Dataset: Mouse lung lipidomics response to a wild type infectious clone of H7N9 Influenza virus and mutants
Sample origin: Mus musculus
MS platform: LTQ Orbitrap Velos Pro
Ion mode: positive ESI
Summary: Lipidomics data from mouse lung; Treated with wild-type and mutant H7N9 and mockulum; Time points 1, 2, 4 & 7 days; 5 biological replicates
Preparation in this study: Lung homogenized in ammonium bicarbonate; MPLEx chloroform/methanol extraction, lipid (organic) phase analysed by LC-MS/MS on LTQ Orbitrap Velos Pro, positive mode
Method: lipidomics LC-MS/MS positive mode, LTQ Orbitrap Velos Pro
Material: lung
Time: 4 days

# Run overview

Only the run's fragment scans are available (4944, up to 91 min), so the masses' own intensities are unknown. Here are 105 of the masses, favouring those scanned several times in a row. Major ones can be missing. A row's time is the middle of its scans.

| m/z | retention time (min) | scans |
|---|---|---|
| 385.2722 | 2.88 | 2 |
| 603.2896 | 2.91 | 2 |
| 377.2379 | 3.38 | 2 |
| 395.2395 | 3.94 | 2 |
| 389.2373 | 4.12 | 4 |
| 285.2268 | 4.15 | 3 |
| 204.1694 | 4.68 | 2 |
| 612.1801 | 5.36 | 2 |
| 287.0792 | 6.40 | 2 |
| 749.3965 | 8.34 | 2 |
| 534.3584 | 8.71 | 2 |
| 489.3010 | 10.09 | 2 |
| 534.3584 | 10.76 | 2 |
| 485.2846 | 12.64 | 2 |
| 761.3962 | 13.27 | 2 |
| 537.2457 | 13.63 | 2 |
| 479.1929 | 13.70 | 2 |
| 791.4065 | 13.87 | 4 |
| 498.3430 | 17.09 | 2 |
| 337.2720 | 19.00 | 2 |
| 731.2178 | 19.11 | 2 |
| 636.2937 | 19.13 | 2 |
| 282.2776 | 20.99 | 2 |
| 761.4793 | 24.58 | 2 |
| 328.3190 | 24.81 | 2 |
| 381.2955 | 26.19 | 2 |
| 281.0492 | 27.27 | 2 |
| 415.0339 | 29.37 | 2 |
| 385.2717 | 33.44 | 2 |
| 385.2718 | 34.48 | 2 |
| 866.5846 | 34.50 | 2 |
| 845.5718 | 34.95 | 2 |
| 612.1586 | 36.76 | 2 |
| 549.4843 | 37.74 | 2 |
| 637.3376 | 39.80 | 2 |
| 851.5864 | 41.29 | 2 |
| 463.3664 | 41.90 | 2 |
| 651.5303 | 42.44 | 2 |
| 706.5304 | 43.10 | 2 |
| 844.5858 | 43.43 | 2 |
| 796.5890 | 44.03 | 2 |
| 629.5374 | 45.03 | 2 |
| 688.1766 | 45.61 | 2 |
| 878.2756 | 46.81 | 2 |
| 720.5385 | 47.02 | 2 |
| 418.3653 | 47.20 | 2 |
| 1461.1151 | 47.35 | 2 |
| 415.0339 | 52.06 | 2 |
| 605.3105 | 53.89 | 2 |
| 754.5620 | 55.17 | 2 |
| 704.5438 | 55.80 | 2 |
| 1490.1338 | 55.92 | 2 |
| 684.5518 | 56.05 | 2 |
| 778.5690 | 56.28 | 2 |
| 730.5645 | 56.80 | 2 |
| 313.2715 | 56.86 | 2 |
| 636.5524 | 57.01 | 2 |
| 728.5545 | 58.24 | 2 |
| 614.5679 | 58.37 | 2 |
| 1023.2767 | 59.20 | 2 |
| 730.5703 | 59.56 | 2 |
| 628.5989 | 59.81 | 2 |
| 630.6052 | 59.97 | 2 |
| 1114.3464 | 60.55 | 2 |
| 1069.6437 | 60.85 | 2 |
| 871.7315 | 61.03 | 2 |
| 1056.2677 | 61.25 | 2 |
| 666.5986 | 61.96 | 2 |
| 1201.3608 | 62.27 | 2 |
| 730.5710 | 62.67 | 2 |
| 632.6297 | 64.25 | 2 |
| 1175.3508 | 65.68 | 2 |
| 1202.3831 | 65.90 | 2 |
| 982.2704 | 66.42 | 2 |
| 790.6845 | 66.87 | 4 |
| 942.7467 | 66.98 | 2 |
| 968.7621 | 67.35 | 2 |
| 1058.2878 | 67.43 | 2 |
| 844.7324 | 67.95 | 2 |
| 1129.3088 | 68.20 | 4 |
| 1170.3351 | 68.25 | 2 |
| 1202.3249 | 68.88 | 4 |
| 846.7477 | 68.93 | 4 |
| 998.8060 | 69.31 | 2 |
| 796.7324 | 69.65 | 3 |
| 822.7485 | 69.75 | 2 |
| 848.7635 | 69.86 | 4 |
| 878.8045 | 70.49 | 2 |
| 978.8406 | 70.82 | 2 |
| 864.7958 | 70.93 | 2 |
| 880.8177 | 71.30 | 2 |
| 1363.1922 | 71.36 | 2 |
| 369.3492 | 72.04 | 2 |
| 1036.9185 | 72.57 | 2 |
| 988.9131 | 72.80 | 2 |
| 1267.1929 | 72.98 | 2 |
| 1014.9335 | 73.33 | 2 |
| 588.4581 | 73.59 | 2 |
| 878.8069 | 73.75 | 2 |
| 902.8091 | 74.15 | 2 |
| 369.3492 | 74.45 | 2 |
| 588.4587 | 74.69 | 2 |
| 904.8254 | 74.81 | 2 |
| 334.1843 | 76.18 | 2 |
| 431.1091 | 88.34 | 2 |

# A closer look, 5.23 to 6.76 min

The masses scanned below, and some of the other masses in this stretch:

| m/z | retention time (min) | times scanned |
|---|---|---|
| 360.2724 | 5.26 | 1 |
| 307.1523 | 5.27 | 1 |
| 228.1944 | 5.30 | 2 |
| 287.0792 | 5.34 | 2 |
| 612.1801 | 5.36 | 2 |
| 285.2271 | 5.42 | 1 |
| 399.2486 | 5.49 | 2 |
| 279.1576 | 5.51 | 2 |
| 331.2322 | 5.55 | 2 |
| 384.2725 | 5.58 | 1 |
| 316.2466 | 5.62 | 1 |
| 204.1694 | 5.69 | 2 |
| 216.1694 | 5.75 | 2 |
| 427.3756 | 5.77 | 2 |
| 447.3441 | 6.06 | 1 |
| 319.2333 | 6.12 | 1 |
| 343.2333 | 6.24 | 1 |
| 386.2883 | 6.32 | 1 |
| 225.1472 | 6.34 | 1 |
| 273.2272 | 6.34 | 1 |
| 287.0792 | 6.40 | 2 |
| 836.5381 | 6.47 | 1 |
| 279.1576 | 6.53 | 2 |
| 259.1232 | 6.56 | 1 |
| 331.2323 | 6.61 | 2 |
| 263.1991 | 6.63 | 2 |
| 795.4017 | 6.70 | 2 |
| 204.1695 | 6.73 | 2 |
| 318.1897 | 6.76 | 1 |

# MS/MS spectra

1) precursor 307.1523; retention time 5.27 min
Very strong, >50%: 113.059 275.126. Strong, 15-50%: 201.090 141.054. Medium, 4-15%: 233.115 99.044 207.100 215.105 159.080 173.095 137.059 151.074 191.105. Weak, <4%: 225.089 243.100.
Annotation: Ion formula probably C17H23O5+.
Peak formulas, by exact mass: 275.126: C16H19O4+ (loss of CH4O); 233.115: C14H17O3+ (loss of C3H6O2); 215.105: C14H15O2+ (loss of C3H8O3); 207.100: C12H15O3+; 201.090: C13H13O2+; 191.105: C12H15O2+; 173.095: C12H13O+; 159.080: C11H11O+; 151.074: C9H11O2+; 141.054: C7H9O3+; 137.059: C8H9O2+; 113.059: C6H9O2+; 99.044: C5H7O2+

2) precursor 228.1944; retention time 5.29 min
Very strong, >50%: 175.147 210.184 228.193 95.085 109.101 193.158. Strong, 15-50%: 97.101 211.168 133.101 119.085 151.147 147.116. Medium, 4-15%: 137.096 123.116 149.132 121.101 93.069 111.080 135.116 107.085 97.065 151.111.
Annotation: Ion formula C13H26NO2+; adduct and structure open. Class: Fatty Acyls.
Peak formulas, by exact mass: 228.193: C13H26NO2+ (precursor); 211.168: C13H23O2+ (loss of NH3); 210.184: C13H24NO+ (loss of H2O); 193.158: C13H21O+ (loss of H2O + NH3); 175.147: C13H19+ (loss of 2 H2O + NH3); 151.147: C11H19+ (loss of C2H7NO2); 151.111: C10H15O+; 149.132: C11H17+; 147.116: C11H15+; 135.116: C10H15+; 133.101: C10H13+; 123.116: C9H15+; 121.101: C9H13+; 119.085: C9H11+; 111.080: C7H11O+; 109.101: C8H13+; 107.085: C8H11+; 97.101: C7H13+; 97.065: C6H9O+; 95.085: C7H11+; 93.069: C7H9+

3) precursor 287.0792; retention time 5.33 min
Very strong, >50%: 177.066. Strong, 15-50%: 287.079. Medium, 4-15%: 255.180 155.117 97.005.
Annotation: Ion formula probably C9H21O6P2+.
Peak formulas, by exact mass: 287.079: C9H21O6P2+ (precursor); 177.066: C7H14O3P+; 97.005: CH6O3P+
Ranked candidates for C9H20O6P2 [M+H]+: CCC1(COP(C)(=O)OC)COP(C)(=O)OC1: 0.47; not listed: 0.53

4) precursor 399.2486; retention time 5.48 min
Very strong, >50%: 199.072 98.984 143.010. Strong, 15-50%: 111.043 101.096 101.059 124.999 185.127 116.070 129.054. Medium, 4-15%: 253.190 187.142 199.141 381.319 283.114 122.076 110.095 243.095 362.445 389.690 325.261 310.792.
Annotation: By mass alone: 129.054 C6H9O3+, 116.070 C5H10NO2+, 111.043 C6H7O2+, 110.095 C7H12N+, 101.096 C6H13O+, 101.059 C5H9O2+.

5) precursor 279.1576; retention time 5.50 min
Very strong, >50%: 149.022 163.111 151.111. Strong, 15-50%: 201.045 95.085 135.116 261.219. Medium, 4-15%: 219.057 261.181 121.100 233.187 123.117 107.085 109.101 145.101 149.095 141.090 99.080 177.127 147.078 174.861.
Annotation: Ion C16H23O4+, likely [M+H]+ of C16H22O4; structure open. Class: Benzene and substituted derivatives.
Peak formulas, by exact mass: 177.127: C12H17O+; 163.111: C11H15O+; 151.111: C10H15O+; 149.095: C10H13O+; 149.022: C8H5O3+; 145.101: C11H13+; 141.090: C8H13O2+; 135.116: C10H15+; 123.117: C9H15+; 121.100: C9H13+; 109.101: C8H13+; 107.085: C8H11+; 99.080: C6H11O+; 95.085: C7H11+

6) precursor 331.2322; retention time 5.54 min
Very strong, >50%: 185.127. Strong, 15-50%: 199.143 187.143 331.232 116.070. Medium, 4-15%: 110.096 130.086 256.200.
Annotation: Ranked ion formulas (unconfirmed): C15H31N4O4+ 0.76. If right, neutral C15H30N4O4, [M+H]+. Under C15H31N4O4+: peaks explained: 256.200 C13H26N3O2+, 199.143 C10H19N2O2+, 187.143 C9H19N2O2+, 185.127 C9H17N2O2+, 130.086 C6H12NO2+, 116.070 C5H10NO2+, 110.096 C7H12N+.

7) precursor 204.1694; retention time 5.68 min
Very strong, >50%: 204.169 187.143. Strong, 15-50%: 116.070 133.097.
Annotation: Ion formula C9H22N3O2+; adduct and structure open.
Peak formulas, by exact mass: 204.169: C9H22N3O2+ (precursor); 187.143: C9H19N2O2+ (loss of NH3); 133.097: C5H13N2O2+ (loss of C4H9N); 116.070: C5H10NO2+ (loss of C4H12N2)
Ranked candidates for C9H21N3O2 [M+H]+: methyl N-[3-(4-aminobutylamino)propyl]carbamate, COC(=O)NCCCNCCCCN: 0.10; NCCCNCCCCNC(=O)CO (in silico): 0.03; methyl N-[4-(3-aminopropylamino)butyl]carbamate, COC(=O)NCCCCNCCCN (in silico): 0.03; not listed: 0.84

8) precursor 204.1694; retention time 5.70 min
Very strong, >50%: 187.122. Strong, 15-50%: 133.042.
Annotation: Ion formula C9H22N3O2+; adduct and structure open. This scan alone may not settle the call. Much of the strong signal is not assigned to this ion.

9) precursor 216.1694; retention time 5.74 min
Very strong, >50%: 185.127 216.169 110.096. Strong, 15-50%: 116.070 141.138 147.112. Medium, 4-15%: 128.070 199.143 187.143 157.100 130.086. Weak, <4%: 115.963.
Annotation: Ion C10H22N3O2+, likely [M+H]+ of C10H21N3O2; structure open. Class: Carboxylic acids and derivatives.
Peak formulas, by exact mass: 216.169: C10H22N3O2+ (precursor); 199.143: C10H19N2O2+ (loss of NH3); 187.143: C9H19N2O2+ (loss of CH3N); 185.127: C9H17N2O2+ (loss of CH5N); 147.112: C6H15N2O2+ (loss of C4H7N); 141.138: C8H17N2+ (loss of C2H5NO2); 130.086: C6H12NO2+ (loss of C4H10N2); 128.070: C6H10NO2+ (loss of C4H12N2); 116.070: C5H10NO2+; 110.096: C7H12N+

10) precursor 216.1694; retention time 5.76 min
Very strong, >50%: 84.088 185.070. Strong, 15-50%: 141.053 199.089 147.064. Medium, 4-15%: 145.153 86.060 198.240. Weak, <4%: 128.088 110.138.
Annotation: Ion formula C10H22N3O2+; adduct and structure open. This scan alone may not settle the call. Much of the strong signal is not assigned to this ion.

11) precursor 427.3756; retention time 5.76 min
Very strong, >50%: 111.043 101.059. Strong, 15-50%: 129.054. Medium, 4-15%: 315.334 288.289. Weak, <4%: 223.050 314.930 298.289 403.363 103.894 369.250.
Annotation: Ion C26H51O4+, likely [M+H]+ of C26H50O4; structure open.
Peak formulas, by exact mass: 129.054: C6H9O3+; 111.043: C6H7O2+; 101.059: C5H9O2+
Ranked candidates for C26H50O4 [M+H]+: bis(8-methylnonyl) hexanedioate, CC(C)CCCCCCCOC(=O)CCCCC(=O)OCCCCCCCC(C)C: 0.21; didecyl hexanedioate, CCCCCCCCCCOC(=O)CCCCC(=O)OCCCCCCCCCC: 0.08; bis(5-methyl-2-propan-2-ylhexyl) hexanedioate, CC(C)CCC(COC(=O)CCCCC(=O)OCC(CCC(C)C)C(C)C)C(C)C: 0.03; not listed: 0.68

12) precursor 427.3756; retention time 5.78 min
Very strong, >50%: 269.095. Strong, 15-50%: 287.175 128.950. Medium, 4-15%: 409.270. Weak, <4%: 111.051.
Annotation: Ion formula C26H51O4+; adduct and structure open. This scan alone may not settle the call. Much of the strong signal is not assigned to this ion.

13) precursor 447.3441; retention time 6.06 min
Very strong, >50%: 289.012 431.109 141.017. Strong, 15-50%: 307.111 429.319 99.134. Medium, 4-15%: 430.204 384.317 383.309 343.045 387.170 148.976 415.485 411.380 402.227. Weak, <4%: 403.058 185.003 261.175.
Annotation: Ion formula probably C28H47O4+. Much of the strong signal is not assigned to this ion.

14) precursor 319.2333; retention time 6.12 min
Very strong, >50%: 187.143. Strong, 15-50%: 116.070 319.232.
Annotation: Ion C14H31N4O4+, likely [M+H]+ of C14H30N4O4; structure open.
Peak formulas, by exact mass: 319.232: C14H31N4O4+ (precursor); 187.143: C9H19N2O2+; 116.070: C5H10NO2+
Ranked candidates for C14H30N4O4 [M+H]+: COC(=O)NCCCNCCCCNCCCNC(=O)OC (in silico): 0.20; not listed: 0.80

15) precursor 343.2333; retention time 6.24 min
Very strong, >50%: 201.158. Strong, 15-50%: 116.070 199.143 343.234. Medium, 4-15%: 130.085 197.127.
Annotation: By mass alone: 130.085 C6H12NO2+, 116.070 C5H10NO2+.

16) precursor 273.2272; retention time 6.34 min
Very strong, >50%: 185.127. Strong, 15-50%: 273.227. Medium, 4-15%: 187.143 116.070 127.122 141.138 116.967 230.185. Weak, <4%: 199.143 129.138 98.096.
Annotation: Ion C13H29N4O2+, likely [M+H]+ of C13H28N4O2; structure open.
Peak formulas, by exact mass: 273.227: C13H29N4O2+ (precursor); 230.185: C11H24N3O2+ (loss of C2H5N); 187.143: C9H19N2O2+ (loss of C4H10N2); 185.127: C9H17N2O2+ (loss of C4H12N2); 141.138: C8H17N2+; 127.122: C7H15N2+; 116.070: C5H10NO2+

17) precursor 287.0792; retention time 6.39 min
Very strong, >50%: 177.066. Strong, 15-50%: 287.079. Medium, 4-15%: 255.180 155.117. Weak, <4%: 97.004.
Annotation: Ion formula probably C9H21O6P2+.
Peak formulas, by exact mass: 287.079: C9H21O6P2+ (precursor); 177.066: C7H14O3P+
Ranked candidates for C9H20O6P2 [M+H]+: CCC1(COP(C)(=O)OC)COP(C)(=O)OC1: 0.47; not listed: 0.53

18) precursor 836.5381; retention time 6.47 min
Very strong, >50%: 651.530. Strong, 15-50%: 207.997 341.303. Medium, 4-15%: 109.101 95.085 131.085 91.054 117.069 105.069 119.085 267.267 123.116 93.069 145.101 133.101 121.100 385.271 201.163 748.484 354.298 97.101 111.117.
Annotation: Level 3: PS 40:6 | C46H78NO10P | [M+H]+.
Peak formulas, by exact mass: 385.271: C25H37O3+; 354.298: C21H40NO3+; 341.303: C21H41O3+; 267.267: C18H35O+; 201.163: C15H21+; 145.101: C11H13+; 133.101: C10H13+; 131.085: C10H11+; 123.116: C9H15+; 121.100: C9H13+; 119.085: C9H11+; 117.069: C9H9+; 111.117: C8H15+; 109.101: C8H13+; 105.069: C8H9+; 97.101: C7H13+; 95.085: C7H11+; 93.069: C7H9+; 91.054: C7H7+

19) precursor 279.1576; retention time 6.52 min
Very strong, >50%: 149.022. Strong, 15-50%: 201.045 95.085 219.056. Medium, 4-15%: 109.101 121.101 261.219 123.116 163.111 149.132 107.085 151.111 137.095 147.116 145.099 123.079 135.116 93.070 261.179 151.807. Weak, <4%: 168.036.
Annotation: Ion C16H23O4+, likely [M+H]+ of C16H22O4; structure open.
Peak formulas, by exact mass: 163.111: C11H15O+; 151.111: C10H15O+; 149.132: C11H17+; 149.022: C8H5O3+; 147.116: C11H15+; 137.095: C9H13O+; 135.116: C10H15+; 123.116: C9H15+; 123.079: C8H11O+; 121.101: C9H13+; 109.101: C8H13+; 107.085: C8H11+; 95.085: C7H11+; 93.070: C7H9+

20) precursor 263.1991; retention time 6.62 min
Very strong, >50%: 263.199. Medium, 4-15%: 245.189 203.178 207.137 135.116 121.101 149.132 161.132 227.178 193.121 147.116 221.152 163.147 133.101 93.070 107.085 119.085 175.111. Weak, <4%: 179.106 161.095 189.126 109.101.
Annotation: Ion formula C17H27O2+; adduct and structure open.
Peak formulas, by exact mass: 263.199: C17H27O2+ (precursor); 245.189: C17H25O+ (loss of H2O); 227.178: C17H23+ (loss of 2 H2O); 221.152: C14H21O2+ (loss of C3H6); 207.137: C13H19O2+ (loss of C4H8); 203.178: C15H23+ (loss of C2H4O2); 193.121: C12H17O2+ (loss of C5H10); 189.126: C13H17O+ (loss of C4H10O); 179.106: C11H15O2+ (loss of C6H12); 175.111: C12H15O+ (loss of C5H12O); 163.147: C12H19+; 161.132: C12H17+; 161.095: C11H13O+; 149.132: C11H17+; 147.116: C11H15+; 135.116: C10H15+; 133.101: C10H13+; 121.101: C9H13+; 119.085: C9H11+; 109.101: C8H13+; 107.085: C8H11+; 93.070: C7H9+

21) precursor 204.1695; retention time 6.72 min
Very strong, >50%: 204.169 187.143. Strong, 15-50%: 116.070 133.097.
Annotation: Ion formula C9H22N3O2+; adduct and structure open.
Peak formulas, by exact mass: 204.169: C9H22N3O2+ (precursor); 187.143: C9H19N2O2+ (loss of NH3); 133.097: C5H13N2O2+ (loss of C4H9N); 116.070: C5H10NO2+ (loss of C4H12N2)

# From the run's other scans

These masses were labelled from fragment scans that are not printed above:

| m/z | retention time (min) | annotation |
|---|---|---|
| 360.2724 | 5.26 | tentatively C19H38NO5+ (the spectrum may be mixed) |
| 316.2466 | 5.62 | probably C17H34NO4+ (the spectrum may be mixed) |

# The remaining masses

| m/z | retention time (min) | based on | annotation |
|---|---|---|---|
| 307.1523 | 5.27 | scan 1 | tentatively C17H23O5+ |
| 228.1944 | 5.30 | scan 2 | C13H26NO2+ |
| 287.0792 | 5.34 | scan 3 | tentatively C9H21O6P2+ |
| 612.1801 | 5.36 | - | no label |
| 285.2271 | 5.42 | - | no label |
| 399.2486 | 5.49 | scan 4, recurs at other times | no label (perhaps background, or a peak's tail) |
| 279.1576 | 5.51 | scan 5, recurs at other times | probably C16H22O4 [M+H]+ (perhaps background, or a peak's tail) |
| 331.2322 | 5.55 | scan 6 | no label |
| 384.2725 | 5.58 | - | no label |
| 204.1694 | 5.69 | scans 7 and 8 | C9H22N3O2+ |
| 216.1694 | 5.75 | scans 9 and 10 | probably C10H21N3O2 [M+H]+ |
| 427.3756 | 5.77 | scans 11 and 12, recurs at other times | probably C26H50O4 [M+H]+ (perhaps background, or a peak's tail) |
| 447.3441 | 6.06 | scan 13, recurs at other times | tentatively C28H47O4+ (the spectrum may be mixed) (perhaps background, or a peak's tail) |
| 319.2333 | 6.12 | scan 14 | probably C14H30N4O4 [M+H]+ |
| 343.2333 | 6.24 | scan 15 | no label |
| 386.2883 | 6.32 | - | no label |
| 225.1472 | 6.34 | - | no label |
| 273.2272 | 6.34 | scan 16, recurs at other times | probably C13H28N4O2 [M+H]+ (perhaps background, or a peak's tail) |
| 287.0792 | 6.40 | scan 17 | tentatively C9H21O6P2+ |
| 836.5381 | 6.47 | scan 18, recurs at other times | PS 40:6, C46H78NO10P [M+H]+ (perhaps background, or a peak's tail) |
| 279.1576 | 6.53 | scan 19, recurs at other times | probably C16H22O4 [M+H]+ (perhaps background, or a peak's tail) |
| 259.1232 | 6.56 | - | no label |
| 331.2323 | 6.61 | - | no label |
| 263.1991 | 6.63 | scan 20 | C17H27O2+ |
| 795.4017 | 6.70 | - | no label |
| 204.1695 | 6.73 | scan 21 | C9H22N3O2+ |
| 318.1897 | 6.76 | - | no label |